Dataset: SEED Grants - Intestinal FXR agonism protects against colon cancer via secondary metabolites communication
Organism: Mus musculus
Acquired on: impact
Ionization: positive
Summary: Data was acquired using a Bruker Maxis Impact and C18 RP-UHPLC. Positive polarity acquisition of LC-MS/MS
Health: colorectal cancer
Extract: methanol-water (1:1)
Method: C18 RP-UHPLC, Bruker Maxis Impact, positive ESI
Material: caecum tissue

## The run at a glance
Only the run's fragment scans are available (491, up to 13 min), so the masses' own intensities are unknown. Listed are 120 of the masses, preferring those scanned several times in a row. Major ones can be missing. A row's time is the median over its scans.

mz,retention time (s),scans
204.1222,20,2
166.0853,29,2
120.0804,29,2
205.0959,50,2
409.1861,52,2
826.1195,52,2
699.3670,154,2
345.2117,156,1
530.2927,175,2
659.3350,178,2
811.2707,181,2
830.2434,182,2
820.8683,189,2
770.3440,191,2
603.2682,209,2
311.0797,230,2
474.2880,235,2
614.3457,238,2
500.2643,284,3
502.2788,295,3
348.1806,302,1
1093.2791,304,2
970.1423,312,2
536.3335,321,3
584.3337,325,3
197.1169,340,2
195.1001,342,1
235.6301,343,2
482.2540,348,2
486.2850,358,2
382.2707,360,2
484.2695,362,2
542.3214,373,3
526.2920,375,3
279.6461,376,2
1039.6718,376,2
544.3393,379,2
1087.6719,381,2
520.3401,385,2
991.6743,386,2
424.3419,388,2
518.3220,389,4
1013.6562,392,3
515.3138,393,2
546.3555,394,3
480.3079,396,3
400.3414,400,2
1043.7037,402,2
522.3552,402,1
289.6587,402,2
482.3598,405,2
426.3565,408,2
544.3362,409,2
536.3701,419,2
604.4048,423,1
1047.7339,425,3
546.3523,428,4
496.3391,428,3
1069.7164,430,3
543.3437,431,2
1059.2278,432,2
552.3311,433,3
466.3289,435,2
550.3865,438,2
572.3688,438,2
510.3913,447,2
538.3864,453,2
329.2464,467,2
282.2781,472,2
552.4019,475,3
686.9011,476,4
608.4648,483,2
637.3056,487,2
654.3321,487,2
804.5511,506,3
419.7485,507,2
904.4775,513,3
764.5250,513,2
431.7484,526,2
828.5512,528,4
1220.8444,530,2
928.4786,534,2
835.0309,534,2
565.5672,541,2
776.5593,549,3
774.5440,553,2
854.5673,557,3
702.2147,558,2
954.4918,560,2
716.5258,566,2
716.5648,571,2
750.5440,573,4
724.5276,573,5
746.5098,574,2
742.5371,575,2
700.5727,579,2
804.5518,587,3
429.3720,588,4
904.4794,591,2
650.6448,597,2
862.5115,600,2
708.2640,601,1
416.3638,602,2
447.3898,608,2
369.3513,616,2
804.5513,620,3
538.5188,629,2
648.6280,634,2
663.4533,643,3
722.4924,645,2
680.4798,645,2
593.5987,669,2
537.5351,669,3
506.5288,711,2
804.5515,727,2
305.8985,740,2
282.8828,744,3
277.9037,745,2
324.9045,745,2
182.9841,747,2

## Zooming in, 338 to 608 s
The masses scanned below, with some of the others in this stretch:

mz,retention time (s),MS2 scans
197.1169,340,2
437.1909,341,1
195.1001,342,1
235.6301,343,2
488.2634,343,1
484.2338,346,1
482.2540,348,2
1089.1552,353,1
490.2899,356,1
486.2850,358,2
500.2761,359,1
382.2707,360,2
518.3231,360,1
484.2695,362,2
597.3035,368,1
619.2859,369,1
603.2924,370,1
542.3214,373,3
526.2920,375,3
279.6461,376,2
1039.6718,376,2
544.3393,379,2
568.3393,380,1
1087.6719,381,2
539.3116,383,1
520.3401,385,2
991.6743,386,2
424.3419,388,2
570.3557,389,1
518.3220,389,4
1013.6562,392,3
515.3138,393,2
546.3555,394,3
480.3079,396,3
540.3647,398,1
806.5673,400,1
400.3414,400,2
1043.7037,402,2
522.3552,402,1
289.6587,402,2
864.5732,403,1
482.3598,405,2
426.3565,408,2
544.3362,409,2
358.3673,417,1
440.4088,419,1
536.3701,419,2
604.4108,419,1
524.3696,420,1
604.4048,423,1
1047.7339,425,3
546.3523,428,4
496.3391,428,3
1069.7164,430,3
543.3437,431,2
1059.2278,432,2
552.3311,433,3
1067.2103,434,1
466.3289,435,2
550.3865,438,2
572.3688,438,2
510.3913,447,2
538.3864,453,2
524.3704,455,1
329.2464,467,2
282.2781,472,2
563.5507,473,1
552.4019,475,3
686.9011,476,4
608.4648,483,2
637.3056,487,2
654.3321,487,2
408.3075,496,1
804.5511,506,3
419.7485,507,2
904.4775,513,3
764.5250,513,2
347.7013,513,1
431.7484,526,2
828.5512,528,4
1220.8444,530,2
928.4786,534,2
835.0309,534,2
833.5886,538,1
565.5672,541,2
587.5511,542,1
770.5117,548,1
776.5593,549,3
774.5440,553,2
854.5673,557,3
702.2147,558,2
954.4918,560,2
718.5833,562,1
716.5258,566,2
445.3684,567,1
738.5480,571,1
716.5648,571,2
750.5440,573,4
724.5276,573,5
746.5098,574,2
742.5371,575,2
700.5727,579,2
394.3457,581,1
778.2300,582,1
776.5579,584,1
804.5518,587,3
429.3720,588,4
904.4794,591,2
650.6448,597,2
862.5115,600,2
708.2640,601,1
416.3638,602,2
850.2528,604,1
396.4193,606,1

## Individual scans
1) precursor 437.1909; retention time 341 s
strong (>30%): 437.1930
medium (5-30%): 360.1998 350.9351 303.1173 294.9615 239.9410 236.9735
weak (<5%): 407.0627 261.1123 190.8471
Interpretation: Tentative composition C24H30NaO6+. This scan alone may not settle the call.

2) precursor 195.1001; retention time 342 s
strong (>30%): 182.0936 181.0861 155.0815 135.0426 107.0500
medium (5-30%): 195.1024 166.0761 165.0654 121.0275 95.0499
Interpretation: Tentative composition C11H15O3+. Possibly formed in the source.

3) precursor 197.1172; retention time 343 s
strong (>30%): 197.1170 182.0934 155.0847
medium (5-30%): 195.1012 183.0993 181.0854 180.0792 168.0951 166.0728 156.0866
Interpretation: Composition C11H17O3+; not identified further. Possibly formed in the source.

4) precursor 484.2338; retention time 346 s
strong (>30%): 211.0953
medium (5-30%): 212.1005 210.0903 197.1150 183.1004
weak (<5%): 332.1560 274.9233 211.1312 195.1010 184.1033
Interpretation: Tentatively CN(C(=O)Oc1cccc(-c2ccc(N3CCOCC3)cc2)c1)C1(c2ccnc(C#N)n2)CCCC1 or a related isomer (C28H29N5O3, [M+H]+).
Peak assignments: 183.1004 = C10H15O3+ | 195.1010 = C11H15O3+ | 197.1150 = C9H15N3O2+• | 210.0903 = C14H12NO+ | 211.0953 = C9H13N3O3+•

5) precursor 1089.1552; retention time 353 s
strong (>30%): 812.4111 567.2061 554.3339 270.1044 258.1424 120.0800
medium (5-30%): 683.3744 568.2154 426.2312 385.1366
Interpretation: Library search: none. No formula scored well. Low-mass fragments fit 120.0800 C8H10N+.

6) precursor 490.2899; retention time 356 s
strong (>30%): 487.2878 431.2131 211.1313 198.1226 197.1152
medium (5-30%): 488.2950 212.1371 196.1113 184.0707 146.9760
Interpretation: [M+Na]+ of LPC 14:0, C22H46NO7P. This scan alone may not settle the call.
Peak assignments: 196.1113 = C14H14N+ | 197.1152 = C9H18NaO3+

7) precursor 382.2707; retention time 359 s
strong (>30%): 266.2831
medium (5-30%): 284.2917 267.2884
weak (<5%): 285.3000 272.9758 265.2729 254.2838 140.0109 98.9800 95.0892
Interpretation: Composition C18H41NO5P+; not identified further.

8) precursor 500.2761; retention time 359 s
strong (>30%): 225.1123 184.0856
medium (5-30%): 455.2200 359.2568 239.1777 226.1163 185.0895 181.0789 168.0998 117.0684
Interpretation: Tentative composition C28H34N7O2+.
Peak assignments: 184.0856 = C11H10N3+ | 225.1123 = C13H13N4+ | 239.1777 = C18H23+ | 455.2200 = C26H27N6O2+
Candidates for C28H33N7O2 [M+H]+, with the chance of each: 0.11 osimertinib, C=CC(=O)Nc1cc(Nc2nccc(-c3cn(C)c4ccccc34)n2)c(OC)cc1N(C)CCN(C)C | 0.89 something else

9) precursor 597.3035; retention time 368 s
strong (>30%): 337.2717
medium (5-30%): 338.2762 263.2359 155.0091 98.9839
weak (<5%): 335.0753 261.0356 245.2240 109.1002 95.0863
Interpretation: A weak lead: LPI 18:2, C27H49O12P, [M+H]+.
Peak assignments: 98.9839 = H4O4P+ | 155.0091 = C3H8O5P+ | 263.2359 = C18H31O+ | 337.2717 = C21H37O3+

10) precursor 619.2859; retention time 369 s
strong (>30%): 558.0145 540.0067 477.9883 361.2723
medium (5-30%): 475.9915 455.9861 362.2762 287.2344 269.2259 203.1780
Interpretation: Appears at about the same time as scan 9, and the two masses fit one molecule, C27H49O12P, as [M+H]+ there and [M+Na]+ here. So this ion is probably C27H49NaO12P+.

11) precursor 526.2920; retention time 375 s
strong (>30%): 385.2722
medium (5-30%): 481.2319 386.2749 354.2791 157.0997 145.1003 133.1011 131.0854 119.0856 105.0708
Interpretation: LPE 22:6, C27H44NO7P, [M+H]+; lysophosphatidylethanolamine by its class-specific fragments. Double-bond position and branching are not determined.
Peak assignments: 119.0856 = C9H11+ | 131.0854 = C10H11+ | 133.1011 = C10H13+ | 145.1003 = C11H13+ | 354.2791 = C24H36NO+ | 385.2722 = C25H37O3+ | 481.2319 = C25H38O7P+

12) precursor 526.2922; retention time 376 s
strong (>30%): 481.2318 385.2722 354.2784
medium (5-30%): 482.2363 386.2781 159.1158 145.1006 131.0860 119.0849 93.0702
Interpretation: LPE 22:6, C27H44NO7P, [M+H]+; lysophosphatidylethanolamine by its class-specific fragments.
Peak assignments: 93.0702 = C7H9+ | 119.0849 = C9H11+ | 131.0860 = C10H11+ | 145.1006 = C11H13+ | 159.1158 = C12H15+ | 354.2784 = C24H36NO+ | 385.2722 = C25H37O3+ | 481.2318 = C25H38O7P+

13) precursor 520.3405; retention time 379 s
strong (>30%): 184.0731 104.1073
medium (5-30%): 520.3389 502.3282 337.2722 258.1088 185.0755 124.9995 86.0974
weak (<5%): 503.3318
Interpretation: LPC 18:2, C26H50NO7P, [M+H]+; lysophosphatidylcholine by its class-specific fragments.
Peak assignments: 104.1073 = C5H14NO+ | 124.9995 = C2H6O4P+ | 184.0731 = C5H15NO4P+ | 258.1088 = C8H21NO6P+ | 337.2722 = C21H37O3+ | 502.3282 = C26H49NO6P+ | 520.3389 = C26H51NO7P+ precursor

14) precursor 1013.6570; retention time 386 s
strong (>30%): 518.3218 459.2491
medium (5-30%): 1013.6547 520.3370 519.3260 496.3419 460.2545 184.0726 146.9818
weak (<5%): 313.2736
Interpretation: Composition C48H100N2NaO14P2+; not identified further. Likely class: Glycerophospholipids.
Peak assignments: 146.9818 = C2H5NaO4P+ | 1013.6547 = C48H100N2NaO14P2+ precursor

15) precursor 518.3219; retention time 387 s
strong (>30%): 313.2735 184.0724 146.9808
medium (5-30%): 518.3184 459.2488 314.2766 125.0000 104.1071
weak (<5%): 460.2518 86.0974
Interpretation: Composition C24H50NNaO7P+; not identified further. Likely class: Glycerophospholipids.
Peak assignments: 104.1071 = C5H14NO+ | 146.9808 = C2H5NaO4P+ | 313.2735 = C19H37O3+ | 459.2488 = C21H41NaO7P+ | 518.3184 = C24H50NNaO7P+ precursor

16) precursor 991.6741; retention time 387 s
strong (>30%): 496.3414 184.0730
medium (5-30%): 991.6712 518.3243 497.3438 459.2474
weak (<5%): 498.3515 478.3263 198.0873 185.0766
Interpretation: Composition C48H101N2O14P2+; not identified further. Likely class: Glycerophospholipids.
Peak assignments: 184.0730 = C5H15NO4P+ | 478.3263 = C24H49NO6P+ | 496.3414 = C31H46NO4+ | 991.6712 = C48H101N2O14P2+ precursor

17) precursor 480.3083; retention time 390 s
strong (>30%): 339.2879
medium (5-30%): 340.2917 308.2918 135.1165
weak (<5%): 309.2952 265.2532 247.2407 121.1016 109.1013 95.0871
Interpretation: Fragments are those of a lysophosphatidylethanolamine. Mass fits LPE 18:1, C23H46NO7P, as [M+H]+. The chain is known only by its carbons and double bonds.
Peak assignments: 135.1165 = C10H15+ | 247.2407 = C18H31+ | 265.2532 = C18H33O+ | 339.2879 = C21H39O3+

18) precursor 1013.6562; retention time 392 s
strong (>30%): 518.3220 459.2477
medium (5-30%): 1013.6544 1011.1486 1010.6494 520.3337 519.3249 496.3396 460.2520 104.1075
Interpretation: Composition C48H100N2NaO14P2+; not identified further. Likely class: Glycerophospholipids.
Peak assignments: 104.1075 = C5H14NO+ | 1013.6544 = C48H100N2NaO14P2+ precursor

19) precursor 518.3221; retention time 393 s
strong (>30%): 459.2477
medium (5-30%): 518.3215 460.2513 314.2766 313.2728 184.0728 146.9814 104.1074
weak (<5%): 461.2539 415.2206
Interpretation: Tentative: LPC 16:0 (C24H50NO7P, [M+Na]+). Compound class: lysophosphatidylcholine.
Peak assignments: 104.1074 = C5H14NO+ | 146.9814 = C2H5NaO4P+ | 313.2728 = C19H37O3+ | 415.2206 = C19H37NaO6P+ | 459.2477 = C21H41NaO7P+ | 518.3215 = C24H50NNaO7P+ precursor

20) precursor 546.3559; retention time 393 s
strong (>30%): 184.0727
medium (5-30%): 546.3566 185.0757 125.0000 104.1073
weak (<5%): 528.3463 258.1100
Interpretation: LPC 20:3, C28H52NO7P, [M+H]+; lysophosphatidylcholine by its class-specific fragments. The chain is known only by its carbons and double bonds.
Peak assignments: 104.1073 = C5H14NO+ | 125.0000 = C2H6O4P+ | 184.0727 = C5H15NO4P+ | 546.3566 = C28H53NO7P+ precursor

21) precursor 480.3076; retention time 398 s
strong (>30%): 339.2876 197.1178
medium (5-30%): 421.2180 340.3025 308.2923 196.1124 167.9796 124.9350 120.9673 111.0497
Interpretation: [M+H]+ of LPE 18:1, C23H46NO7P (rule-based lipid annotation).
Peak assignments: 120.9673 = C2H2O4P+ | 196.1124 = C14H14N+ | 339.2876 = C21H39O3+

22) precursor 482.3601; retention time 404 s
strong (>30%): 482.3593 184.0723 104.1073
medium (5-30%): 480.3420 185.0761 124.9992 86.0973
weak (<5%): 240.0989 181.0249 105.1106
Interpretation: C24H52NO6P, seen as [M+H]+: LPC O-16:0. The spectrum gives chain length, not branching or attachment site. (ether lysophosphatidylcholine).
Peak assignments: 104.1073 = C5H14NO+ | 124.9992 = C2H6O4P+ | 184.0723 = C5H15NO4P+ | 482.3593 = C24H53NO6P+ precursor

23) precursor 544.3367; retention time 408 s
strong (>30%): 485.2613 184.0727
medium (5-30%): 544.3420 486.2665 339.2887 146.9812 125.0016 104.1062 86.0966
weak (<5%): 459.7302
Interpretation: Ion C26H52NNaO7P+, likely [M+Na]+ of C26H52NO7P; structure open. Likely class: Glycerophospholipids.
Peak assignments: 86.0966 = C5H12N+ | 104.1062 = C5H14NO+ | 146.9812 = C2H5NaO4P+ | 339.2887 = C21H39O3+ | 485.2613 = C23H43NaO7P+ | 544.3420 = C26H52NNaO7P+ precursor

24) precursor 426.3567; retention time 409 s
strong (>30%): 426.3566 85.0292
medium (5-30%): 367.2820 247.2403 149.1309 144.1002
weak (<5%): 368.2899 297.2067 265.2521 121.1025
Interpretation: [M+H]+ of CAR 18:1, C25H47NO4 (rule-based lipid annotation). The chain is known only by its carbons and double bonds.
Peak assignments: 247.2403 = C18H31+ | 265.2521 = C18H33O+ | 297.2067 = C17H29O4+ | 367.2820 = C22H39O4+ | 426.3566 = C25H48NO4+ precursor

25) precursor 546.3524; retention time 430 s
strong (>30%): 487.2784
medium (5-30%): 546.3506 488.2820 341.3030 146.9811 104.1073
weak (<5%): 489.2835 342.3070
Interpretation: LPC 18:0, C26H54NO7P, [M+Na]+ (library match). (lysophosphatidylcholine).
Peak assignments: 104.1073 = C5H14NO+ | 146.9811 = C2H5NaO4P+ | 341.3030 = C21H41O3+ | 487.2784 = C23H45NaO7P+ | 546.3506 = C26H54NNaO7P+ precursor

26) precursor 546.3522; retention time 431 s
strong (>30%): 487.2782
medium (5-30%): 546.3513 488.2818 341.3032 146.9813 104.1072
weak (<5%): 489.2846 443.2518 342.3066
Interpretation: LPC 18:0, C26H54NO7P, [M+Na]+ (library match). The spectrum gives chain length, not branching or attachment site. Belongs to lysophosphatidylcholine.
Peak assignments: 104.1072 = C5H14NO+ | 146.9813 = C2H5NaO4P+ | 341.3032 = C21H41O3+ | 487.2782 = C23H45NaO7P+ | 546.3513 = C26H54NNaO7P+ precursor

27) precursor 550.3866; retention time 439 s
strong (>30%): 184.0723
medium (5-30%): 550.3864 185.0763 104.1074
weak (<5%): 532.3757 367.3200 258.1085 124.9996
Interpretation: LPC 20:1, C28H56NO7P, [M+H]+; lysophosphatidylcholine by its class-specific fragments.
Peak assignments: 104.1074 = C5H14NO+ | 124.9996 = C2H6O4P+ | 184.0723 = C5H15NO4P+ | 532.3757 = C28H55NO6P+ | 550.3864 = C28H57NO7P+ precursor

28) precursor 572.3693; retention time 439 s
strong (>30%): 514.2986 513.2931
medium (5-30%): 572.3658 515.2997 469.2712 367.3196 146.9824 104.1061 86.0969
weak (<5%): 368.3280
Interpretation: Elutes with scan 27, and together they fit one molecule, C28H56NO7P, as [M+H]+ there and [M+Na]+ here. So this ion is probably C28H56NNaO7P+.
Peak assignments: 86.0969 = C5H12N+ | 104.1061 = C5H14NO+ | 146.9824 = C2H5NaO4P+ | 367.3196 = C23H43O3+ | 513.2931 = C25H47NaO7P+ | 572.3658 = C28H56NNaO7P+ precursor

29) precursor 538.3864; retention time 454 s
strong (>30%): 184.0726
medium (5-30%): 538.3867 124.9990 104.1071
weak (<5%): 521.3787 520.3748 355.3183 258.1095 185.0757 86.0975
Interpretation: [M+H]+ of LPC 19:0, C27H56NO7P (rule-based lipid annotation).
Peak assignments: 104.1071 = C5H14NO+ | 124.9990 = C2H6O4P+ | 184.0726 = C5H15NO4P+ | 538.3867 = C27H57NO7P+ precursor

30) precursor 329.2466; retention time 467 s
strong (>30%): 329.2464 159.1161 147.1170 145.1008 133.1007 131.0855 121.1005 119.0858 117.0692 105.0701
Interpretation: Composition C22H33O2+; not identified further. Likely class: Fatty Acyls.
Peak assignments: 105.0701 = C8H9+ | 117.0692 = C9H9+ | 119.0858 = C9H11+ | 121.1005 = C9H13+ | 131.0855 = C10H11+ | 133.1007 = C10H13+ | 145.1008 = C11H13+ | 147.1170 = C11H15+ | 159.1161 = C12H15+ | 329.2464 = C22H33O2+ precursor

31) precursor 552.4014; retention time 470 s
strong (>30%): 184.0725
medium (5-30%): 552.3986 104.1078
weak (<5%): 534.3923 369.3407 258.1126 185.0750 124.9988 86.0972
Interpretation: lysophosphatidylcholine; LPC 20:0; C28H58NO7P; [M+H]+.
Peak assignments: 184.0725 = C5H15NO4P+ | 534.3923 = C28H57NO6P+ | 552.3986 = C28H59NO7P+ precursor

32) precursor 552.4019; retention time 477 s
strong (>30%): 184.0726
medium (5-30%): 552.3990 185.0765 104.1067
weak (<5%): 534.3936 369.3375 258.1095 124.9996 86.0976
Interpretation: [M+H]+ of LPC 20:0, C28H58NO7P (rule-based lipid annotation).
Peak assignments: 104.1067 = C5H14NO+ | 184.0726 = C5H15NO4P+ | 552.3990 = C28H59NO7P+ precursor

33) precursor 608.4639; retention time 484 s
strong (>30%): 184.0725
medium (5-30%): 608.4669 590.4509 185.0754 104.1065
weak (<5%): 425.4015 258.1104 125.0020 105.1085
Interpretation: Level 3: LPC 24:0 | C32H66NO7P | [M+H]+.
Peak assignments: 104.1065 = C5H14NO+ | 184.0725 = C5H15NO4P+ | 590.4509 = C32H65NO6P+ | 608.4669 = C32H67NO7P+ precursor

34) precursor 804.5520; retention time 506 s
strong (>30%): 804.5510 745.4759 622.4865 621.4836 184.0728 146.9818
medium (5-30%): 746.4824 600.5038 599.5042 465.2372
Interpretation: Composition C44H80NNaO8P+; not identified further. Likely class: Glycerophospholipids.
Peak assignments: 146.9818 = C2H5NaO4P+ | 745.4759 = C41H71NaO8P+ | 746.4824 = C41H72NaO8P+• | 804.5510 = C44H80NNaO8P+ precursor

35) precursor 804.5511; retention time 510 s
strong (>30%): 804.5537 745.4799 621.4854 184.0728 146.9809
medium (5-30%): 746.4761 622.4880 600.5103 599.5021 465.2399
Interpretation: Composition C44H80NNaO8P+; not identified further. Likely class: Glycerophospholipids.
Peak assignments: 146.9809 = C2H5NaO4P+ | 465.2399 = C25H38O6P+ | 804.5537 = C44H80NNaO8P+ precursor

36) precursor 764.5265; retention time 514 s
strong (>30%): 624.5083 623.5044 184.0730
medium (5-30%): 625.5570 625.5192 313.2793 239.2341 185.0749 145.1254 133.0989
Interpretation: Composition C43H75NO8P+; not identified further. Likely class: Glycerophospholipids.
Peak assignments: 184.0730 = C5H15NO4P+ | 623.5044 = C41H67O4+ | 625.5192 = C41H69O4+ | 625.5570 = C42H73O3+

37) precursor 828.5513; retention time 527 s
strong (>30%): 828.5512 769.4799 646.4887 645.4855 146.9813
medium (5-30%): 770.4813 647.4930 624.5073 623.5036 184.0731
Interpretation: Composition C46H80NNaO8P+; not identified further. Likely class: Glycerophospholipids.
Peak assignments: 146.9813 = C2H5NaO4P+ | 623.5036 = C41H67O4+ | 828.5512 = C46H80NNaO8P+ precursor

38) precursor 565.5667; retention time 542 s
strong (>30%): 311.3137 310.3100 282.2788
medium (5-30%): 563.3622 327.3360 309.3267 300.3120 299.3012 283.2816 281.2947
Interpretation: Likely N-[2-(hexadecanoylamino)ethyl]octadecanamide, CCCCCCCCCCCCCCCCCC(=O)NCCNC(=O)CCCCCCCCCCCCCCC or a close isomer (C36H72N2O2, [M+H]+).
Peak assignments: 281.2947 = C18H37N2+ | 282.2788 = C18H36NO+ | 309.3267 = C20H41N2+ | 310.3100 = C20H40NO+ | 327.3360 = C20H43N2O+

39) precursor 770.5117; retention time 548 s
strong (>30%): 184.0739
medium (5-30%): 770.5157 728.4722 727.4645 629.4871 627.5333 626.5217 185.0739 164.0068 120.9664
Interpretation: Tentative composition C45H73NO7P+. This scan alone may not settle the call.

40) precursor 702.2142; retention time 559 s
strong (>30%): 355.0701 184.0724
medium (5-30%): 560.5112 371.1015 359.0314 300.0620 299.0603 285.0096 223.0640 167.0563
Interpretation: Likely siloxane background ion.

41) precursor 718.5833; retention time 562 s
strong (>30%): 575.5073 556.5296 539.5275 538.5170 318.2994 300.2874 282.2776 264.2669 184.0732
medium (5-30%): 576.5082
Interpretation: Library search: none. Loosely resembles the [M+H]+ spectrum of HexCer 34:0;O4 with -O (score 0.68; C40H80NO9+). Tentative formulas, best first: C39H81N3O6P+ 0.13. Neutral losses: C6H10O5 to 556.5296, C6H12O6 to 538.5170.

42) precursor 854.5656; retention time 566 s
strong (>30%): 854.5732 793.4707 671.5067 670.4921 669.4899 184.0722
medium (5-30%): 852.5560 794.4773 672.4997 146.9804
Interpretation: Tentative composition C48H82NNaO8P+. Likely class: Glycerophospholipids.
Peak assignments: 146.9804 = C2H5NaO4P+ | 854.5732 = C48H82NNaO8P+ precursor

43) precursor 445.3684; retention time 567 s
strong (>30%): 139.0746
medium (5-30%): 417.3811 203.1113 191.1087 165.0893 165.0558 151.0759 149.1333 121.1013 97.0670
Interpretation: Composition C29H49O3+; not identified further. This scan alone may not settle the call.
Peak assignments: 121.1013 = C9H13+ | 139.0746 = C8H11O2+ | 151.0759 = C9H11O2+

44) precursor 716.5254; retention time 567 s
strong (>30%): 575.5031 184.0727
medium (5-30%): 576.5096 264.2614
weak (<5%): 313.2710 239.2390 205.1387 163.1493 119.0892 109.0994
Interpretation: Composition C39H75NO8P+; not identified further. Likely class: Glycerophospholipids. This scan alone may not settle the call.
Peak assignments: 184.0727 = C5H15NO4P+ | 575.5031 = C37H67O4+ | 576.5096 = C33H71NO4P+

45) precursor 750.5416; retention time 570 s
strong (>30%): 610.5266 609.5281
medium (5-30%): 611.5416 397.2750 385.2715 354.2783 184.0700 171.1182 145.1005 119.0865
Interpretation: Composition C43H77NO7P+; not identified further.

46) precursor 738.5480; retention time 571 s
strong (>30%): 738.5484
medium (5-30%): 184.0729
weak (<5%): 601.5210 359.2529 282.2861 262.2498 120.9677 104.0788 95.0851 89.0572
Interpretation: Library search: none. No formula scored well. Low-mass fragments fit 95.0851 C7H11+.

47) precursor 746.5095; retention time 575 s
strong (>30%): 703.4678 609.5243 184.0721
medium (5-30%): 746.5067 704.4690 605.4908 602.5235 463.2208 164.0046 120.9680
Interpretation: Tentative composition C41H74NNaO7P+. Likely class: Glycerophospholipids. This scan alone may not settle the call.
Peak assignments: 120.9680 = C2H2O4P+ | 463.2208 = C23H37NaO6P+ | 703.4678 = C39H69NaO7P+ | 746.5067 = C41H74NNaO7P+ precursor

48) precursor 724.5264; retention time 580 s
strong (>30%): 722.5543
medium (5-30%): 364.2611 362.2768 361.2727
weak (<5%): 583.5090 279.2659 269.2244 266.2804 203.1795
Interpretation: Composition C41H75NO7P+; not identified further. This scan alone may not settle the call. Much of the strong signal is not assigned to this ion.

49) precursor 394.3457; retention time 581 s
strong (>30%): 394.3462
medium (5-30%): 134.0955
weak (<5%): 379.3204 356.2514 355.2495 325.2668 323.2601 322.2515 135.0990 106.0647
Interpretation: Tentatively DODPA, CC(C)(C)CC(C)(C)c1ccc(Nc2ccc(C(C)(C)CC(C)(C)C)cc2)cc1 (C28H43N, [M+H]+). Likely class: Benzene and substituted derivatives.
Peak assignments: 106.0647 = C7H8N+ | 134.0955 = C9H12N+ | 322.2515 = C23H32N+ | 323.2601 = C23H33N+• | 394.3462 = C28H44N+ precursor
Candidates for C28H43N [M+H]+, with the chance of each: 0.69 DODPA, CC(C)(C)CC(C)(C)c1ccc(Nc2ccc(C(C)(C)CC(C)(C)C)cc2)cc1 | 0.12 CCCCCC(C)(C)c1ccc(Nc2ccc(C(C)(C)CCCCC)cc2)cc1 | 0.04 CCC(C)(C)C(C)(C)c1ccc(Nc2ccc(C(C)(C)C(C)(C)CC)cc2)cc1 | 0.15 something else

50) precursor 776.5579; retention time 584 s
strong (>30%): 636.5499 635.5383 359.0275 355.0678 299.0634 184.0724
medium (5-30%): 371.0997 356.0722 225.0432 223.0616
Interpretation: Tentative composition C45H79NO7P+.

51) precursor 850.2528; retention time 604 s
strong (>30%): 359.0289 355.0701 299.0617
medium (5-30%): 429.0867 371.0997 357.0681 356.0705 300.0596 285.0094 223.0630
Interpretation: Likely siloxane background ion.

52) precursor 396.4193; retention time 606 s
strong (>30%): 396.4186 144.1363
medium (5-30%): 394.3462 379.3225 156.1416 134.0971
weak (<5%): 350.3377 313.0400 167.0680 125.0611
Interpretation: Tentative composition C26H54NO+. This scan alone may not settle the call.

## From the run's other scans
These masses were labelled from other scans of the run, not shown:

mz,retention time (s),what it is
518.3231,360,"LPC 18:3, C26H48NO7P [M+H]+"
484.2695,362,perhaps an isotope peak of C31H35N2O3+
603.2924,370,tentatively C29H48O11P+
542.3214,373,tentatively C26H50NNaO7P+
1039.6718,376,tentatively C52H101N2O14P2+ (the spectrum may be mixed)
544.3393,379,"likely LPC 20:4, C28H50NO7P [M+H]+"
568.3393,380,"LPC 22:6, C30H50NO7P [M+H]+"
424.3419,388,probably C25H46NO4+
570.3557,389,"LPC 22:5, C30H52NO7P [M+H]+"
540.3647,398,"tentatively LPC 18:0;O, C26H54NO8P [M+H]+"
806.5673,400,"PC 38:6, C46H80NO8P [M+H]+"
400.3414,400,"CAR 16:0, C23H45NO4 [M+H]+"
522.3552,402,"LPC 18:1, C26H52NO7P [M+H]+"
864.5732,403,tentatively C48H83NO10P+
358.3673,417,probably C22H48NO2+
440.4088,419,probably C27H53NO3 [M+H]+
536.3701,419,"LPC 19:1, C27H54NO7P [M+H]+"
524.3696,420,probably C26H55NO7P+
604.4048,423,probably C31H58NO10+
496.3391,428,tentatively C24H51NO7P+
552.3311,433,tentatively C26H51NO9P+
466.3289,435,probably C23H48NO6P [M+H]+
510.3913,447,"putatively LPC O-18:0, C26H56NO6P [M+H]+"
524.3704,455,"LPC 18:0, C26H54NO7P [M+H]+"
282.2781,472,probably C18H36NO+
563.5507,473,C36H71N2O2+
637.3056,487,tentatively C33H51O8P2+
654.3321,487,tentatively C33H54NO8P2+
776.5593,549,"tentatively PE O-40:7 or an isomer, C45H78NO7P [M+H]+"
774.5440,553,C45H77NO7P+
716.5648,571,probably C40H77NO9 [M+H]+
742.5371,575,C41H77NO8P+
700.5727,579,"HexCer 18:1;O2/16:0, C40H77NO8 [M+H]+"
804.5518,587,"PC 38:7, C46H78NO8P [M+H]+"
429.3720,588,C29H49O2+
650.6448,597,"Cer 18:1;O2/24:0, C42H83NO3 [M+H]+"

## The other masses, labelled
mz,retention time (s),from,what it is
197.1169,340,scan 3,probably C11H17O3+
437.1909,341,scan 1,tentatively C24H30NaO6+
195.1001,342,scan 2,tentatively C11H15O3+
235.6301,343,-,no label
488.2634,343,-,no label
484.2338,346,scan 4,"tentatively CN(C(=O)Oc1cccc(-c2ccc(N3CCOCC3)cc2)c1)C1(c2ccnc(C#N)n2)CCCC1 or an isomer, C28H29N5O3 [M+H]+"
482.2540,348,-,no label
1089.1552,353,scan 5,no label
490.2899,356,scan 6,"likely LPC 14:0, C22H46NO7P [M+Na]+"
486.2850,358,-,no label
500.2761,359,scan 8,tentatively C28H34N7O2+
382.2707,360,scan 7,probably C18H41NO5P+
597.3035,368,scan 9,"tentatively LPI 18:2, C27H49O12P [M+H]+"
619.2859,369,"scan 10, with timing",probably [M+Na]+ of the molecule that gives 597.3035 (tentatively LPI 18:2)
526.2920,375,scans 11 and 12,"LPE 22:6, C27H44NO7P [M+H]+"
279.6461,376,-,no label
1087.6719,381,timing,probably [2M+H]+ of the molecule that gives 544.3393 (likely LPC 20:4)
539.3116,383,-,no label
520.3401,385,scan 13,"LPC 18:2, C26H50NO7P [M+H]+"
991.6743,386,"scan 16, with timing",probably [2M+H]+ of the molecule that gives 518.3220 (tentatively LPC 16:0 or an isomer)
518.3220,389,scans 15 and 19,"tentatively LPC 16:0 or an isomer, C24H50NO7P [M+Na]+"
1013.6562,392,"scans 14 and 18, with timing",probably [2M+Na]+ of the molecule that gives 518.3220 (tentatively LPC 16:0 or an isomer)
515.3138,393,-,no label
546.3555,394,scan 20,"LPC 20:3, C28H52NO7P [M+H]+"
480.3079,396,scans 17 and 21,"LPE 18:1, C23H46NO7P [M+H]+"
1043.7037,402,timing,probably [2M+H]+ of the molecule that gives 522.3552 (LPC 18:1)
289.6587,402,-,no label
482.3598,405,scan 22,"putatively LPC O-16:0, C24H52NO6P [M+H]+"
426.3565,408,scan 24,"CAR 18:1, C25H47NO4 [M+H]+"
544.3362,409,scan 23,probably C26H52NO7P [M+Na]+
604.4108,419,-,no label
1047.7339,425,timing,probably [2M+H]+ of the molecule that gives 546.3523 (putatively LPC 18:0)
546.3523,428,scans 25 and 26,"putatively LPC 18:0, C26H54NO7P [M+Na]+"
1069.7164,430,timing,probably [2M+Na]+ of the molecule that gives 546.3523 (putatively LPC 18:0)
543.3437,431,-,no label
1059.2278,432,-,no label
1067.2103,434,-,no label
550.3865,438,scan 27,"LPC 20:1, C28H56NO7P [M+H]+"
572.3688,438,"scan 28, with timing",probably [M+Na]+ of the molecule that gives 550.3865 (LPC 20:1)
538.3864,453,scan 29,"LPC 19:0, C27H56NO7P [M+H]+"
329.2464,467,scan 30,C22H33O2+
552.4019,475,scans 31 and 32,"LPC 20:0, C28H58NO7P [M+H]+"
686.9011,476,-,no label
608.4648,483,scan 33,"LPC 24:0, C32H66NO7P [M+H]+"
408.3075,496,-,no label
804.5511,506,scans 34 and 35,C44H80NNaO8P+
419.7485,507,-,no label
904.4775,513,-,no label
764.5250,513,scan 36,C43H75NO8P+
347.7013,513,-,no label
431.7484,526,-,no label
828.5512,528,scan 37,C46H80NNaO8P+
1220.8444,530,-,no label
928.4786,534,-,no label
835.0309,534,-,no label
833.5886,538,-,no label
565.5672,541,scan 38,"likely N-[2-(hexadecanoylamino)ethyl]octadecanamide or an isomer, C36H72N2O2 [M+H]+, usually a lab contaminant"
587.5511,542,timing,"probably [M+Na]+ of the molecule that gives 565.5672 (likely N-[2-(hexadecanoylamino)ethyl]octadecanamide or an isomer), usually a lab contaminant"
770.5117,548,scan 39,tentatively C45H73NO7P+
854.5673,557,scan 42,tentatively C48H82NNaO8P+
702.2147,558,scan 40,probably a siloxane background ion
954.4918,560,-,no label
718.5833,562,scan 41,no label
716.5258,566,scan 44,probably C39H75NO8P+
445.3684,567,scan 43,probably C29H49O3+
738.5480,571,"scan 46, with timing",probably [M+Na]+ of the molecule that gives 716.5648 (C40H77NO9)
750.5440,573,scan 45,probably C43H77NO7P+
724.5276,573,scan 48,probably C41H75NO7P+ (the spectrum may be mixed)
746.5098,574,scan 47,tentatively C41H74NNaO7P+
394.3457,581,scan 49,"tentatively DODPA, C28H43N [M+H]+, usually a lab contaminant"
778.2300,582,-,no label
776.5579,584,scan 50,tentatively C45H79NO7P+
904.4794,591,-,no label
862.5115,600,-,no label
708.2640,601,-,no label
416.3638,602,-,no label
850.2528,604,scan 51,probably a siloxane background ion
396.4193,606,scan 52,tentatively C26H54NO+

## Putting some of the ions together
- At 368 s, 2 masses probably come from one molecule, tentatively LPI 18:2 (C27H49O12P): 597.3035 [M+H]+ and 619.2859 [M+Na]+.
- At 379 s, 2 masses probably come from one molecule, likely LPC 20:4 (C28H50NO7P): 544.3393 [M+H]+ and 1087.6719 [2M+H]+.
- At 389 s, 3 masses probably come from one molecule, tentatively LPC 16:0 or an isomer (C24H50NO7P): 518.3220 [M+Na]+, 991.6743 [2M+H]+ and 1013.6562 [2M+Na]+.
- At 402 s, 2 masses probably come from one molecule, LPC 18:1 (C26H52NO7P): 522.3552 [M+H]+ and 1043.7037 [2M+H]+.
- At 428 s, 3 masses probably come from one molecule, putatively LPC 18:0 (C26H54NO7P): 546.3523 [M+Na]+, 1047.7339 [2M+H]+ and 1069.7164 [2M+Na]+.
- At 438 s, 2 masses probably come from one molecule, LPC 20:1 (C28H56NO7P): 550.3865 [M+H]+ and 572.3688 [M+Na]+.
- At 541 s, 2 masses probably come from one molecule, likely N-[2-(hexadecanoylamino)ethyl]octadecanamide or an isomer (C36H72N2O2), usually a lab contaminant: 565.5672 [M+H]+ and 587.5511 [M+Na]+.
- At 571 s, 2 masses probably come from one molecule, C40H77NO9: 716.5648 [M+H]+ and 738.5480 [M+Na]+.